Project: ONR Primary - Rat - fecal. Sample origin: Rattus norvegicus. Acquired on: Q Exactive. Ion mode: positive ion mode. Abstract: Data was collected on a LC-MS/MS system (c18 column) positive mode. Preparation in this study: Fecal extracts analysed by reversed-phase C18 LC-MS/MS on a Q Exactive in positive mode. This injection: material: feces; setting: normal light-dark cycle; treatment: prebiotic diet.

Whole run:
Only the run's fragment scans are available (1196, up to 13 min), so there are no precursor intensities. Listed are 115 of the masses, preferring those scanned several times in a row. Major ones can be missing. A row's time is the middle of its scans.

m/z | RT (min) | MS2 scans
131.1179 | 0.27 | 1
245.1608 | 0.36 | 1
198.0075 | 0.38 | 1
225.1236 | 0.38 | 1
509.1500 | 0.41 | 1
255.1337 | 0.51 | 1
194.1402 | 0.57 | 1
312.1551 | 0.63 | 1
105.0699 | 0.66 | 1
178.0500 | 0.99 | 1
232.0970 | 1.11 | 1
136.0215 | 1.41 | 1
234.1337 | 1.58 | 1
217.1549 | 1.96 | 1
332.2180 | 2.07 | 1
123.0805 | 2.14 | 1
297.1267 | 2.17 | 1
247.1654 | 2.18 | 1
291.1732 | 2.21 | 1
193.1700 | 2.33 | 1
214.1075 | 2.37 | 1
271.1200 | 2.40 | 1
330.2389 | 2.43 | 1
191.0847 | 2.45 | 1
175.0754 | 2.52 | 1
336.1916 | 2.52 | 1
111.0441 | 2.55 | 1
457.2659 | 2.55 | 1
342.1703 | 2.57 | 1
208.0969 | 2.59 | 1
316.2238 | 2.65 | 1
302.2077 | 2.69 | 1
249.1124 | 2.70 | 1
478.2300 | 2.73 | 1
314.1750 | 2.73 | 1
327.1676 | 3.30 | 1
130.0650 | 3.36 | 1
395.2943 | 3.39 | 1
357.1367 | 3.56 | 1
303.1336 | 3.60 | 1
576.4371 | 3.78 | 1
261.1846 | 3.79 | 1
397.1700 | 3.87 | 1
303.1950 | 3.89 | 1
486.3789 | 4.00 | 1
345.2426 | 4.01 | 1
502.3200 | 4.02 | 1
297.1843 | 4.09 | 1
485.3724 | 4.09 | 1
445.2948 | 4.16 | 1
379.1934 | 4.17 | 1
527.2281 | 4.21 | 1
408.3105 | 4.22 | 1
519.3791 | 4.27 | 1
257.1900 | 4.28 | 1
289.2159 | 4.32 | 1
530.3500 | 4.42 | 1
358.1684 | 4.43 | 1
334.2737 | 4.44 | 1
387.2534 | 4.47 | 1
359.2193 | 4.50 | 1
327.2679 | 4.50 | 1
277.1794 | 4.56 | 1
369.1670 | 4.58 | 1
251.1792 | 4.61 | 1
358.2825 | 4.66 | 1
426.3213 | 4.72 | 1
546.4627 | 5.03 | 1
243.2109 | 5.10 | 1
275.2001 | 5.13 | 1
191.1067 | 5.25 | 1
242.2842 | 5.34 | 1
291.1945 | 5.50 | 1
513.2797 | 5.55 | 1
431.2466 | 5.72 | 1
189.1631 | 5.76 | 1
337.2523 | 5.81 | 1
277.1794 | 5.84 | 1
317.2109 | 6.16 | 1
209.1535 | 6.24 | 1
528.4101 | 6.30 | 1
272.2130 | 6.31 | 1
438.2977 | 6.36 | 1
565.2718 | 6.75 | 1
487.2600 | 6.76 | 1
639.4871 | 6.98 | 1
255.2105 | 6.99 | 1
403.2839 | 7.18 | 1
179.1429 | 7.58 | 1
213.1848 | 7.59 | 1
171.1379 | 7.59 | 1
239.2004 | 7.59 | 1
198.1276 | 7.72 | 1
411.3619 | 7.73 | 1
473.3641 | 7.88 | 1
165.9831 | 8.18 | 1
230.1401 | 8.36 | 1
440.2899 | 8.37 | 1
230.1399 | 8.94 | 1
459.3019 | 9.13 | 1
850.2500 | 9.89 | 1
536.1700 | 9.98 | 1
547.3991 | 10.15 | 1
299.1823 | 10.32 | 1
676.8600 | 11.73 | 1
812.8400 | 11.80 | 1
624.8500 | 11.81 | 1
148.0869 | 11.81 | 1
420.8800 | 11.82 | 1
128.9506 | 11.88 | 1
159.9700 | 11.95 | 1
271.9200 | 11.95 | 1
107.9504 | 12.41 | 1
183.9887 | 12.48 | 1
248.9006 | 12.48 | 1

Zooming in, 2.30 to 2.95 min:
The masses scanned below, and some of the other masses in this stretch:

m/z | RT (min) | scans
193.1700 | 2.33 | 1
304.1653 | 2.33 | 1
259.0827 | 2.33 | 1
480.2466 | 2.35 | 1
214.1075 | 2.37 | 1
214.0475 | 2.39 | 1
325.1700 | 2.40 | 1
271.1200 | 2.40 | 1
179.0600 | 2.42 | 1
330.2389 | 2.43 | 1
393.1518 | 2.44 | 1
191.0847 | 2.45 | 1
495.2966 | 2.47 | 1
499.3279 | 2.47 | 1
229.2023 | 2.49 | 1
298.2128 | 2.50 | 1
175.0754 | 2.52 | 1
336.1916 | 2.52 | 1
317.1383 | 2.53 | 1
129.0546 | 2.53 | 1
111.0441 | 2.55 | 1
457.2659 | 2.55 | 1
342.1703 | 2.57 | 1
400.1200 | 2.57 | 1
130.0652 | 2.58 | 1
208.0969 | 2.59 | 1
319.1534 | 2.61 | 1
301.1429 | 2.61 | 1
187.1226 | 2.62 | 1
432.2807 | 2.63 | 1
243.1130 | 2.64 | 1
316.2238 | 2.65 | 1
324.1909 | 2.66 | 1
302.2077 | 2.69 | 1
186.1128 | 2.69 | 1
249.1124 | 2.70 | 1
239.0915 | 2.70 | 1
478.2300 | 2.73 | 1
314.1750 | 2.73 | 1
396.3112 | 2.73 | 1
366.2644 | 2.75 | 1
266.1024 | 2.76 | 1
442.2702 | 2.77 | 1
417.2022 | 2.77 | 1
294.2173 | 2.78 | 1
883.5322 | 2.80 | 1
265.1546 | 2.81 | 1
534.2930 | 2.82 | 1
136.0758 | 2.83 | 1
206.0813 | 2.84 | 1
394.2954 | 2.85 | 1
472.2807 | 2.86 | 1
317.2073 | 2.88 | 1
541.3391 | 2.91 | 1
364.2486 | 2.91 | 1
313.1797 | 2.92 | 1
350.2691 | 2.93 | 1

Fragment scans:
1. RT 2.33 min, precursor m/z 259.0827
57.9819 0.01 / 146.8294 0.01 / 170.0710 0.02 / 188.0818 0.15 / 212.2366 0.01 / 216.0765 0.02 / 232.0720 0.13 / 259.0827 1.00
C12H11N4O3+; most likely C12H10N4O3 as [M+H]+. No structure assigned.
Chance of each structure for C12H10N4O3 [M+H]+:
  8-methoxy-7-methyl-1H-benzo[g]pteridine-2,4-dione, COc1cc2nc3[nH]c(=O)[nH]c(=O)c3nc2cc1C (0.10)
  11-hydroxylumichrome, Cc1cc2nc3[nH]c(=O)[nH]c(=O)c3nc2cc1CO (0.07)
  other (0.83)
Assigned peaks:
  170.0710: C10H8N3+ (loss of C2H3NO3)
  188.0818: C10H10N3O+ (loss of C2HNO2)
  216.0765: C11H10N3O2+ (loss of HNCO)
  232.0720: C11H10N3O3+ (loss of HCN)
  259.0827: C12H11N4O3+ precursor

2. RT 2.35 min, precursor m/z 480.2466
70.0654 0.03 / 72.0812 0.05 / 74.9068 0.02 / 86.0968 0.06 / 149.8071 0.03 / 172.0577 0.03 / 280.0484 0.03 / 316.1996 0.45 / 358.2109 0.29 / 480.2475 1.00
Fragments with one fitting formula: 86.0968 C5H12N+, 72.0812 C4H10N+, 70.0654 C4H8N+.

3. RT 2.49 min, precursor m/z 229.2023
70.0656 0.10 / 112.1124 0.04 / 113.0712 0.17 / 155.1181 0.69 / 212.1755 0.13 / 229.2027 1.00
C11H25N4O+; most likely C11H24N4O as [M+H]+. No structure assigned.
Chance of each structure for C11H24N4O [M+H]+:
  NCCCNCCCCN1CCCNC1=O (in silico) (0.15)
  N-(3-aminopropyl)-N'-(3-isocyanatopropyl)butane-1,4-diamine, NCCCNCCCCNCCCN=C=O (0.03)
  other (0.82)
Assigned peaks:
  70.0656: C4H8N+
  112.1124: C7H14N+
  113.0712: C5H9N2O+
  155.1181: C8H15N2O+ (loss of C3H10N2)
  212.1755: C11H22N3O+ (loss of NH3)
  229.2027: C11H25N4O+ precursor

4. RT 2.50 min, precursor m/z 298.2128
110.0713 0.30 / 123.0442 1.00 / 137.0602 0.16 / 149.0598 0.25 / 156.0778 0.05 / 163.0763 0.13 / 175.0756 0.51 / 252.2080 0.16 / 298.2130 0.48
Ion formula C15H28N3O3+; adduct and structure open. Likely class: Carboxylic acids and derivatives. A better scan would help confirm this.
Assigned peaks:
  110.0713: C5H8N3+
  123.0442: C7H7O2+
  137.0602: C8H9O2+
  149.0598: C9H9O2+
  156.0778: C6H10N3O2+
  163.0763: C10H11O2+
  252.2080: C14H26N3O+ (loss of CH2O2)
  298.2130: C15H28N3O3+ precursor

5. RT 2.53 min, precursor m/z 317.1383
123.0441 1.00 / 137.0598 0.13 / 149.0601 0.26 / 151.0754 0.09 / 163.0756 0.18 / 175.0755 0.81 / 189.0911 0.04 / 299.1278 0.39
Ion formula C18H21O5+; adduct and structure open.
Assigned peaks:
  123.0441: C7H7O2+
  137.0598: C8H9O2+
  149.0601: C9H9O2+
  151.0754: C9H11O2+
  163.0756: C10H11O2+
  175.0755: C11H11O2+
  189.0911: C12H13O2+
  299.1278: C18H19O4+ (loss of H2O)

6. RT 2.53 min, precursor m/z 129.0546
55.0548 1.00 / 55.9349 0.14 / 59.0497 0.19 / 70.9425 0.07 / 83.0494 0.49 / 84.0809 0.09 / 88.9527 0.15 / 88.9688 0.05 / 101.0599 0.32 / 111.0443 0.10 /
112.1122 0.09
Ion formula C6H9O3+; adduct and structure open. This ion alone may not settle the call.
Assigned peaks:
  55.0548: C4H7+ (loss of C2H2O3)
  59.0497: C3H7O+ (loss of C3H2O2)
  83.0494: C5H7O+ (loss of CH2O2)
  101.0599: C5H9O2+ (loss of CO)
  111.0443: C6H7O2+ (loss of H2O)

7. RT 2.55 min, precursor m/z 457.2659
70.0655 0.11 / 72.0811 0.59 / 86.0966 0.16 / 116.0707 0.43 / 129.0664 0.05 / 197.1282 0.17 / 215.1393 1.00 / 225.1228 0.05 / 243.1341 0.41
C21H37N4O7+; most likely C21H36N4O7 as [M+H]+. No structure assigned. Likely class: Carboxylic acids and derivatives.
Chance of each structure for C21H36N4O7 [M+H]+:
  CCC(C)C(NC(=O)C(N)CCC(=O)O)C(=O)NC(C(=O)N1CCCC1C(=O)O)C(C)C (in silico) (0.08)
  CC(C)CC(NC(=O)C(N)CCC(=O)O)C(=O)NC(C(=O)N1CCCC1C(=O)O)C(C)C (in silico) (0.06)
  other (0.86)
Assigned peaks:
  70.0655: C4H8N+
  72.0811: C4H10N+
  86.0966: C5H12N+
  116.0707: C5H10NO2+
  129.0664: C5H9N2O2+
  197.1282: C10H17N2O2+
  215.1393: C10H19N2O3+
  225.1228: C11H17N2O3+
  243.1341: C11H19N2O4+

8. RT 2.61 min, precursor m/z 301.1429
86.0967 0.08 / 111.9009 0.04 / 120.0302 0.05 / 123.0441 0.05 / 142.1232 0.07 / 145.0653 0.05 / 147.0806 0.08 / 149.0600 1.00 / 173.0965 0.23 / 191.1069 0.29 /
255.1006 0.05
Ion formula C18H21O4+; adduct and structure open.
Assigned peaks:
  123.0441: C7H7O2+
  145.0653: C10H9O+
  147.0806: C10H11O+
  149.0600: C9H9O2+
  173.0965: C12H13O+
  191.1069: C12H15O2+

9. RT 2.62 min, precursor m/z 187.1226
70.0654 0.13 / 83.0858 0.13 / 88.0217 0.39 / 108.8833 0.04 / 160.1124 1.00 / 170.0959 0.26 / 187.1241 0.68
Ion formula C12H15N2+; adduct and structure open.
Assigned peaks:
  70.0654: C4H8N+
  83.0858: C6H11+
  160.1124: C11H14N+ (loss of HCN)
  170.0959: C12H12N+ (loss of NH3)
  187.1241: C12H15N2+ precursor

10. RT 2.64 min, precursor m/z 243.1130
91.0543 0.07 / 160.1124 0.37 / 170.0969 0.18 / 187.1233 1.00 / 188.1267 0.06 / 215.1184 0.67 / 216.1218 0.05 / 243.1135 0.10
Ion formula C14H15N2O2+; adduct and structure open.
Assigned peaks:
  91.0543: C7H7+
  160.1124: C11H14N+ (loss of C3HNO2)
  170.0969: C12H12N+ (loss of C2H3NO2)
  187.1233: C12H15N2+ (loss of C2O2)
  215.1184: C13H15N2O+ (loss of CO)
  243.1135: C14H15N2O2+ precursor

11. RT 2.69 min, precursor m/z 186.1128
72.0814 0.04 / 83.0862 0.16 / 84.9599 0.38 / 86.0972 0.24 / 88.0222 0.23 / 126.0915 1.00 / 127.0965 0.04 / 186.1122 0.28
C9H16NO3+; most likely C9H15NO3 as [M+H]+. No structure assigned.
Assigned peaks:
  72.0814: C4H10N+
  83.0862: C6H11+
  86.0972: C5H12N+
  126.0915: C7H12NO+ (loss of C2H4O2)
  186.1122: C9H16NO3+ precursor

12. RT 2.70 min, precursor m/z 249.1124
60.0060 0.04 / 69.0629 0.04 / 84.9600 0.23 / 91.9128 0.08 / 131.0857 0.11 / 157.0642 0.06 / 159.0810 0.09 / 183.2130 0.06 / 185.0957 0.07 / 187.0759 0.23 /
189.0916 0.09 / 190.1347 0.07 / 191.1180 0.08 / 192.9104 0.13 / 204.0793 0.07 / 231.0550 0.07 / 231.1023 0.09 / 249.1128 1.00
Ion formula C14H17O4+; adduct and structure open.
Assigned peaks:
  131.0857: C10H11+
  157.0642: C11H9O+ (loss of C3H8O3)
  159.0810: C11H11O+ (loss of C3H6O3)
  185.0957: C13H13O+ (loss of CH2O2 + H2O)
  187.0759: C12H11O2+ (loss of C2H6O2)
  189.0916: C12H13O2+ (loss of C2H4O2)
  204.0793: C12H12O3+•
  231.1023: C14H15O3+ (loss of H2O)
  249.1128: C14H17O4+ precursor

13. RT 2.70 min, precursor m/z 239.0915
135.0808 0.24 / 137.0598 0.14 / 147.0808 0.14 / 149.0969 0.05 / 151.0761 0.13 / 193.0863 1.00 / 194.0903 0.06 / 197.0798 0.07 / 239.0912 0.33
C12H15O5+; most likely C12H14O5 as [M+H]+. No structure assigned.
Assigned peaks:
  135.0808: C9H11O+
  137.0598: C8H9O2+
  147.0808: C10H11O+ (loss of C2H4O4)
  149.0969: C10H13O+ (loss of C2H2O4)
  151.0761: C9H11O2+ (loss of C3H4O3)
  193.0863: C11H13O3+ (loss of CH2O2)
  239.0912: C12H15O5+ precursor

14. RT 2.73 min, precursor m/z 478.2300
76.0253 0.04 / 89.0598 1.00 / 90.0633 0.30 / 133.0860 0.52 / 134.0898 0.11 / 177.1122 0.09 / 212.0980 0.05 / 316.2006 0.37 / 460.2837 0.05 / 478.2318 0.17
Tentatively CC(CCc1ccc(O)cc1)OC1OC(COC2OCC(O)(CO)C2O)C(O)C(O)C1O or a related isomer (C21H32O11, [M+NH4]+).
Chance of each structure for C21H32O11 [M+NH4]+:
  CC(CCc1ccc(O)cc1)OC1OC(COC2OCC(O)(CO)C2O)C(O)C(O)C1O (0.20)
  other (0.80)
Assigned peaks:
  89.0598: C4H9O2+
  133.0860: C6H13O3+
  177.1122: C8H17O4+
  478.2318: C21H36NO11+ precursor

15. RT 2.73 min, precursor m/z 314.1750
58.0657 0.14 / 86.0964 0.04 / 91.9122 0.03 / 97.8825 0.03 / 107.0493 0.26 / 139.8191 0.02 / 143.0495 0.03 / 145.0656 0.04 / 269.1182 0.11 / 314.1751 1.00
Ion formula C19H24NO3+; adduct and structure open.
Assigned peaks:
  58.0657: C3H8N+
  86.0964: C5H12N+
  107.0493: C7H7O+
  143.0495: C10H7O+
  145.0656: C10H9O+
  269.1182: C17H17O3+ (loss of C2H7N)
  314.1751: C19H24NO3+ precursor

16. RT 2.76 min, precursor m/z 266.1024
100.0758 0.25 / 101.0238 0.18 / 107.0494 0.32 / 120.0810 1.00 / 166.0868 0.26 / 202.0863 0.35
[M+H]+ of C13H15NO5, probably N-succinyl-phenylalanine, O=C(O)CCC(=O)NC(Cc1ccccc1)C(=O)O. Likely class: Carboxylic acids and derivatives.
Chance of each structure for C13H15NO5 [M+H]+:
  N-succinyl-phenylalanine, O=C(O)CCC(=O)NC(Cc1ccccc1)C(=O)O (0.73)
  other (0.27)
Assigned peaks:
  100.0758: C5H10NO+
  101.0238: C4H5O3+
  107.0494: C7H7O+
  120.0810: C8H10N+ phenylalanine immonium
  166.0868: C9H12NO2+
  202.0863: C12H12NO2+ (loss of CH2O2 + H2O)

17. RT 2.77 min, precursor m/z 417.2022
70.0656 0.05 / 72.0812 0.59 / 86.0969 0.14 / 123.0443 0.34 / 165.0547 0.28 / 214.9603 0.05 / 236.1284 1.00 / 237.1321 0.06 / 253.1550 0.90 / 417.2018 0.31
C22H29N2O6+; most likely C22H28N2O6 as [M+H]+. No structure assigned. Likely class: Phenols.
Chance of each structure for C22H28N2O6 [M+H]+:
  O=C(CCc1ccc(O)c(O)c1)NCCCCNC(=O)CCc1ccc(O)c(O)c1 (in silico) (0.20)
  O=C(CCc1ccc(O)cc1O)NCCCCNC(=O)CCc1ccc(O)cc1O (0.04)
  other (0.76)
Assigned peaks:
  70.0656: C4H8N+
  72.0812: C4H10N+
  86.0969: C5H12N+
  123.0443: C7H7O2+
  165.0547: C9H9O3+
  236.1284: C13H18NO3+
  253.1550: C13H21N2O3+
  417.2018: C22H29N2O6+ precursor

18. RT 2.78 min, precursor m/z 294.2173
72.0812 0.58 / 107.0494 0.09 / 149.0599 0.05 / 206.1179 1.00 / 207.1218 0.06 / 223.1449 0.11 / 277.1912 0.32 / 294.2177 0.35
Level 3: related to the [M+H]+ ion of a known compound, NCCCCNCCCNC(=O)C=Cc1ccccc1, with +H2O (+18.0106 Da). That gives C16H28N3O2+. Likely change: water added: a hydrated form, or a less dehydrated ion of the same compound. The formula is firmer than the structure.
Assigned peaks:
  72.0812: C4H10N+
  149.0599: C9H9O2+
  206.1179: C12H16NO2+ (loss of C4H12N2)
  223.1449: C12H19N2O2+ (loss of C4H9N)
  277.1912: C16H25N2O2+ (loss of NH3)
  294.2177: C16H28N3O2+ precursor

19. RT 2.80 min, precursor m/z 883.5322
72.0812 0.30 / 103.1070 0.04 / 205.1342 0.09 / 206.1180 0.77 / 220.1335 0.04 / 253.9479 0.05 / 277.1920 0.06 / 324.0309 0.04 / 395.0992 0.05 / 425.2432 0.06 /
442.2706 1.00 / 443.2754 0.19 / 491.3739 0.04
Ion formula C50H71N6O8+; adduct and structure open.
Assigned peaks:
  72.0812: C4H10N+
  205.1342: C12H17N2O+
  206.1180: C12H16NO2+
  220.1335: C13H18NO2+
  277.1920: C16H25N2O2+
  395.0992: C19H15N4O6+
  425.2432: C25H33N2O4+
  442.2706: C25H36N3O4+

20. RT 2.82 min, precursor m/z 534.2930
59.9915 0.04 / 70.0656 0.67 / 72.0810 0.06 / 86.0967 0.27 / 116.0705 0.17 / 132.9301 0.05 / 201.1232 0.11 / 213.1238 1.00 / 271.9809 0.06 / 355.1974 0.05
C26H40N5O7+; most likely C26H39N5O7 as [M+H]+. No structure assigned.
Assigned peaks:
  70.0656: C4H8N+
  72.0810: C4H10N+
  86.0967: C5H12N+
  116.0705: C5H10NO2+
  201.1232: C9H17N2O3+
  213.1238: C10H17N2O3+
  355.1974: C16H27N4O5+

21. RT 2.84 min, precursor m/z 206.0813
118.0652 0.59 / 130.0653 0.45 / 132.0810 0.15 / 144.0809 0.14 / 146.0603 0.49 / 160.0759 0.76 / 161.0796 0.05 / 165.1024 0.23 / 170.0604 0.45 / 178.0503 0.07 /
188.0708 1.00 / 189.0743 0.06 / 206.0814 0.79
Level 2: Indolelactic acid | C11H11NO3 | [M+H]+ | O=C(O)C(O)Cc1c[nH]c2ccccc12. Class: Organoheterocyclic compounds > Indoles and derivatives.
Assigned peaks:
  118.0652: C8H8N+ (loss of C3H4O3)
  130.0653: C9H8N+ indolylmethyl (quinolinium)
  132.0810: C9H10N+ (loss of C2H2O3)
  144.0809: C10H10N+ (loss of CH2O3)
  146.0603: C9H8NO+ (loss of C2H4O2)
  160.0759: C10H10NO+ (loss of CH2O2)
  170.0604: C11H8NO+ (loss of 2 H2O)
  188.0708: C11H10NO2+ (loss of H2O)
  206.0814: C11H12NO3+ precursor

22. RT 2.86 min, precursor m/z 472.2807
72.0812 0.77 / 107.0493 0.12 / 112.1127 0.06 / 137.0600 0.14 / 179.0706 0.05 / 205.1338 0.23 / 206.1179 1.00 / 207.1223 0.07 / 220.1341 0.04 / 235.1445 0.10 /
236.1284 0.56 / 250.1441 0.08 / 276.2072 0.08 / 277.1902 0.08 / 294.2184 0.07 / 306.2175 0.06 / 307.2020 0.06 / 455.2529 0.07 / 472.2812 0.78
C26H38N3O5+; most likely C26H37N3O5 as [M+H]+. No structure assigned. Likely class: Phenols.
Chance of each structure for C26H37N3O5 [M+H]+:
  COc1cc(CCC(=O)NCCCN(CCCCN)C(=O)CCc2ccc(O)cc2)ccc1O (in silico) (0.12)
  COc1cc(CCC(=O)N(CCCCN)CCCNC(=O)CCc2ccc(O)cc2)ccc1O (in silico) (0.05)
  other (0.83)
Assigned peaks:
  72.0812: C4H10N+
  107.0493: C7H7O+
  112.1127: C7H14N+
  137.0600: C8H9O2+
  179.0706: C10H11O3+
  205.1338: C12H17N2O+
  206.1179: C12H16NO2+
  220.1341: C13H18NO2+
  235.1445: C13H19N2O2+
  236.1284: C13H18NO3+
  250.1441: C14H20NO3+
  276.2072: C16H26N3O+
  277.1902: C16H25N2O2+
  294.2184: C16H28N3O2+
  306.2175: C17H28N3O2+
  307.2020: C17H27N2O3+
  455.2529: C26H35N2O5+ (loss of NH3)
  472.2812: C26H38N3O5+ precursor

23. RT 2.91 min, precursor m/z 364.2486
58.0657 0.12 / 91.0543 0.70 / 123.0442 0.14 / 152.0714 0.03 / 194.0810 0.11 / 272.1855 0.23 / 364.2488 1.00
Ion formula C21H34NO4+; adduct and structure open.
Assigned peaks:
  58.0657: C3H8N+
  91.0543: C7H7+
  123.0442: C7H7O2+
  152.0714: C8H10NO2+
  194.0810: C10H12NO3+
  272.1855: C14H26NO4+ (loss of C7H8)
  364.2488: C21H34NO4+ precursor

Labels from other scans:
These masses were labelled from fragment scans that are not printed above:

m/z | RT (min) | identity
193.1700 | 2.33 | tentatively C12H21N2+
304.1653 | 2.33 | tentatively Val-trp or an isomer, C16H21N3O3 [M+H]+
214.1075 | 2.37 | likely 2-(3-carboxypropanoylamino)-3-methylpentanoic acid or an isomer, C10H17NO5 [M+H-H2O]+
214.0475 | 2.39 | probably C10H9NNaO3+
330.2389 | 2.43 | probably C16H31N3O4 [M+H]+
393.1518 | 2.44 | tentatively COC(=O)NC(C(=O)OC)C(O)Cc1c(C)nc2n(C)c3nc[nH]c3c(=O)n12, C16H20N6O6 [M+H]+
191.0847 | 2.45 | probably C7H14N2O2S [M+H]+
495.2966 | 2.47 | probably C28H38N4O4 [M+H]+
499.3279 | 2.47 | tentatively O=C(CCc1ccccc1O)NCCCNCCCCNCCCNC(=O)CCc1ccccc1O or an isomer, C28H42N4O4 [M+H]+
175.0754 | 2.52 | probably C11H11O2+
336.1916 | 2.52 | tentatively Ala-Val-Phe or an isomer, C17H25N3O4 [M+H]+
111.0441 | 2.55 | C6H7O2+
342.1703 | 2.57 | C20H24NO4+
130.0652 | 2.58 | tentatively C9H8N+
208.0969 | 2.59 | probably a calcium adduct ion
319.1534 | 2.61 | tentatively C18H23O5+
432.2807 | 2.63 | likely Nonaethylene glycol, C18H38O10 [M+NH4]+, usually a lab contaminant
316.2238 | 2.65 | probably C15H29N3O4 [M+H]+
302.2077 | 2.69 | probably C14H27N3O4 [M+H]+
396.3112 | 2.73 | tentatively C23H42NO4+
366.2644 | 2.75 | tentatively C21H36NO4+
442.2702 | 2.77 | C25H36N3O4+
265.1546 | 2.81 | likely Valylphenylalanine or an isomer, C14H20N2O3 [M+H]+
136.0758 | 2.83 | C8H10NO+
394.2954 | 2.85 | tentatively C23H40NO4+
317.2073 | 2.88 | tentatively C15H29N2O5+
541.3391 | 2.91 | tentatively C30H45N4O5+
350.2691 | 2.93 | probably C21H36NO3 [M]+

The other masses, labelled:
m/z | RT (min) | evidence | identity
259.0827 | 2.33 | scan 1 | probably C12H10N4O3 [M+H]+
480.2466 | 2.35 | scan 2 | unassigned
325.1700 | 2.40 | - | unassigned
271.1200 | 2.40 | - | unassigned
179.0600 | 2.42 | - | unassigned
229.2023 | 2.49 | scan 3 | probably C11H24N4O [M+H]+
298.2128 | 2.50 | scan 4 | probably C15H28N3O3+
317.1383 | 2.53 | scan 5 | C18H21O5+
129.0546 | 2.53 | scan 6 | probably C6H9O3+
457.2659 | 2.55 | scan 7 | probably C21H36N4O7 [M+H]+
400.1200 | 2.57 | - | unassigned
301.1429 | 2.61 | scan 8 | C18H21O4+
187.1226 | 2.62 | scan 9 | C12H15N2+
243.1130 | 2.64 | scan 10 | C14H15N2O2+
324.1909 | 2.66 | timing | probably [M+Na]+ of the molecule that gives 302.2077 (C14H27N3O4)
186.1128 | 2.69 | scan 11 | probably C9H15NO3 [M+H]+
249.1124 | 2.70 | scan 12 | C14H17O4+
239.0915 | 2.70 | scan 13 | probably C12H14O5 [M+H]+
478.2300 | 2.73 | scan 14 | tentatively CC(CCc1ccc(O)cc1)OC1OC(COC2OCC(O)(CO)C2O)C(O)C(O)C1O or an isomer, C21H32O11 [M+NH4]+
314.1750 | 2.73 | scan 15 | C19H24NO3+
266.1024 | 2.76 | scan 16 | likely N-succinyl-phenylalanine, C13H15NO5 [M+H]+
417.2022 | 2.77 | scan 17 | probably C22H28N2O6 [M+H]+
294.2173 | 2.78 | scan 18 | C16H28N3O2+
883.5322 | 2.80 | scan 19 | C50H71N6O8+
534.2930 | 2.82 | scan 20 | probably C26H39N5O7 [M+H]+
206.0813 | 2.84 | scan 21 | putatively Indolelactic acid, C11H11NO3 [M+H]+
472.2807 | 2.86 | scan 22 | probably C26H37N3O5 [M+H]+
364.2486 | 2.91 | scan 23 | C21H34NO4+
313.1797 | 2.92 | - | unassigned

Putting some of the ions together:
- At 2.69 min, 2 masses probably come from one molecule, C14H27N3O4: 302.2077 [M+H]+ and 324.1909 [M+Na]+.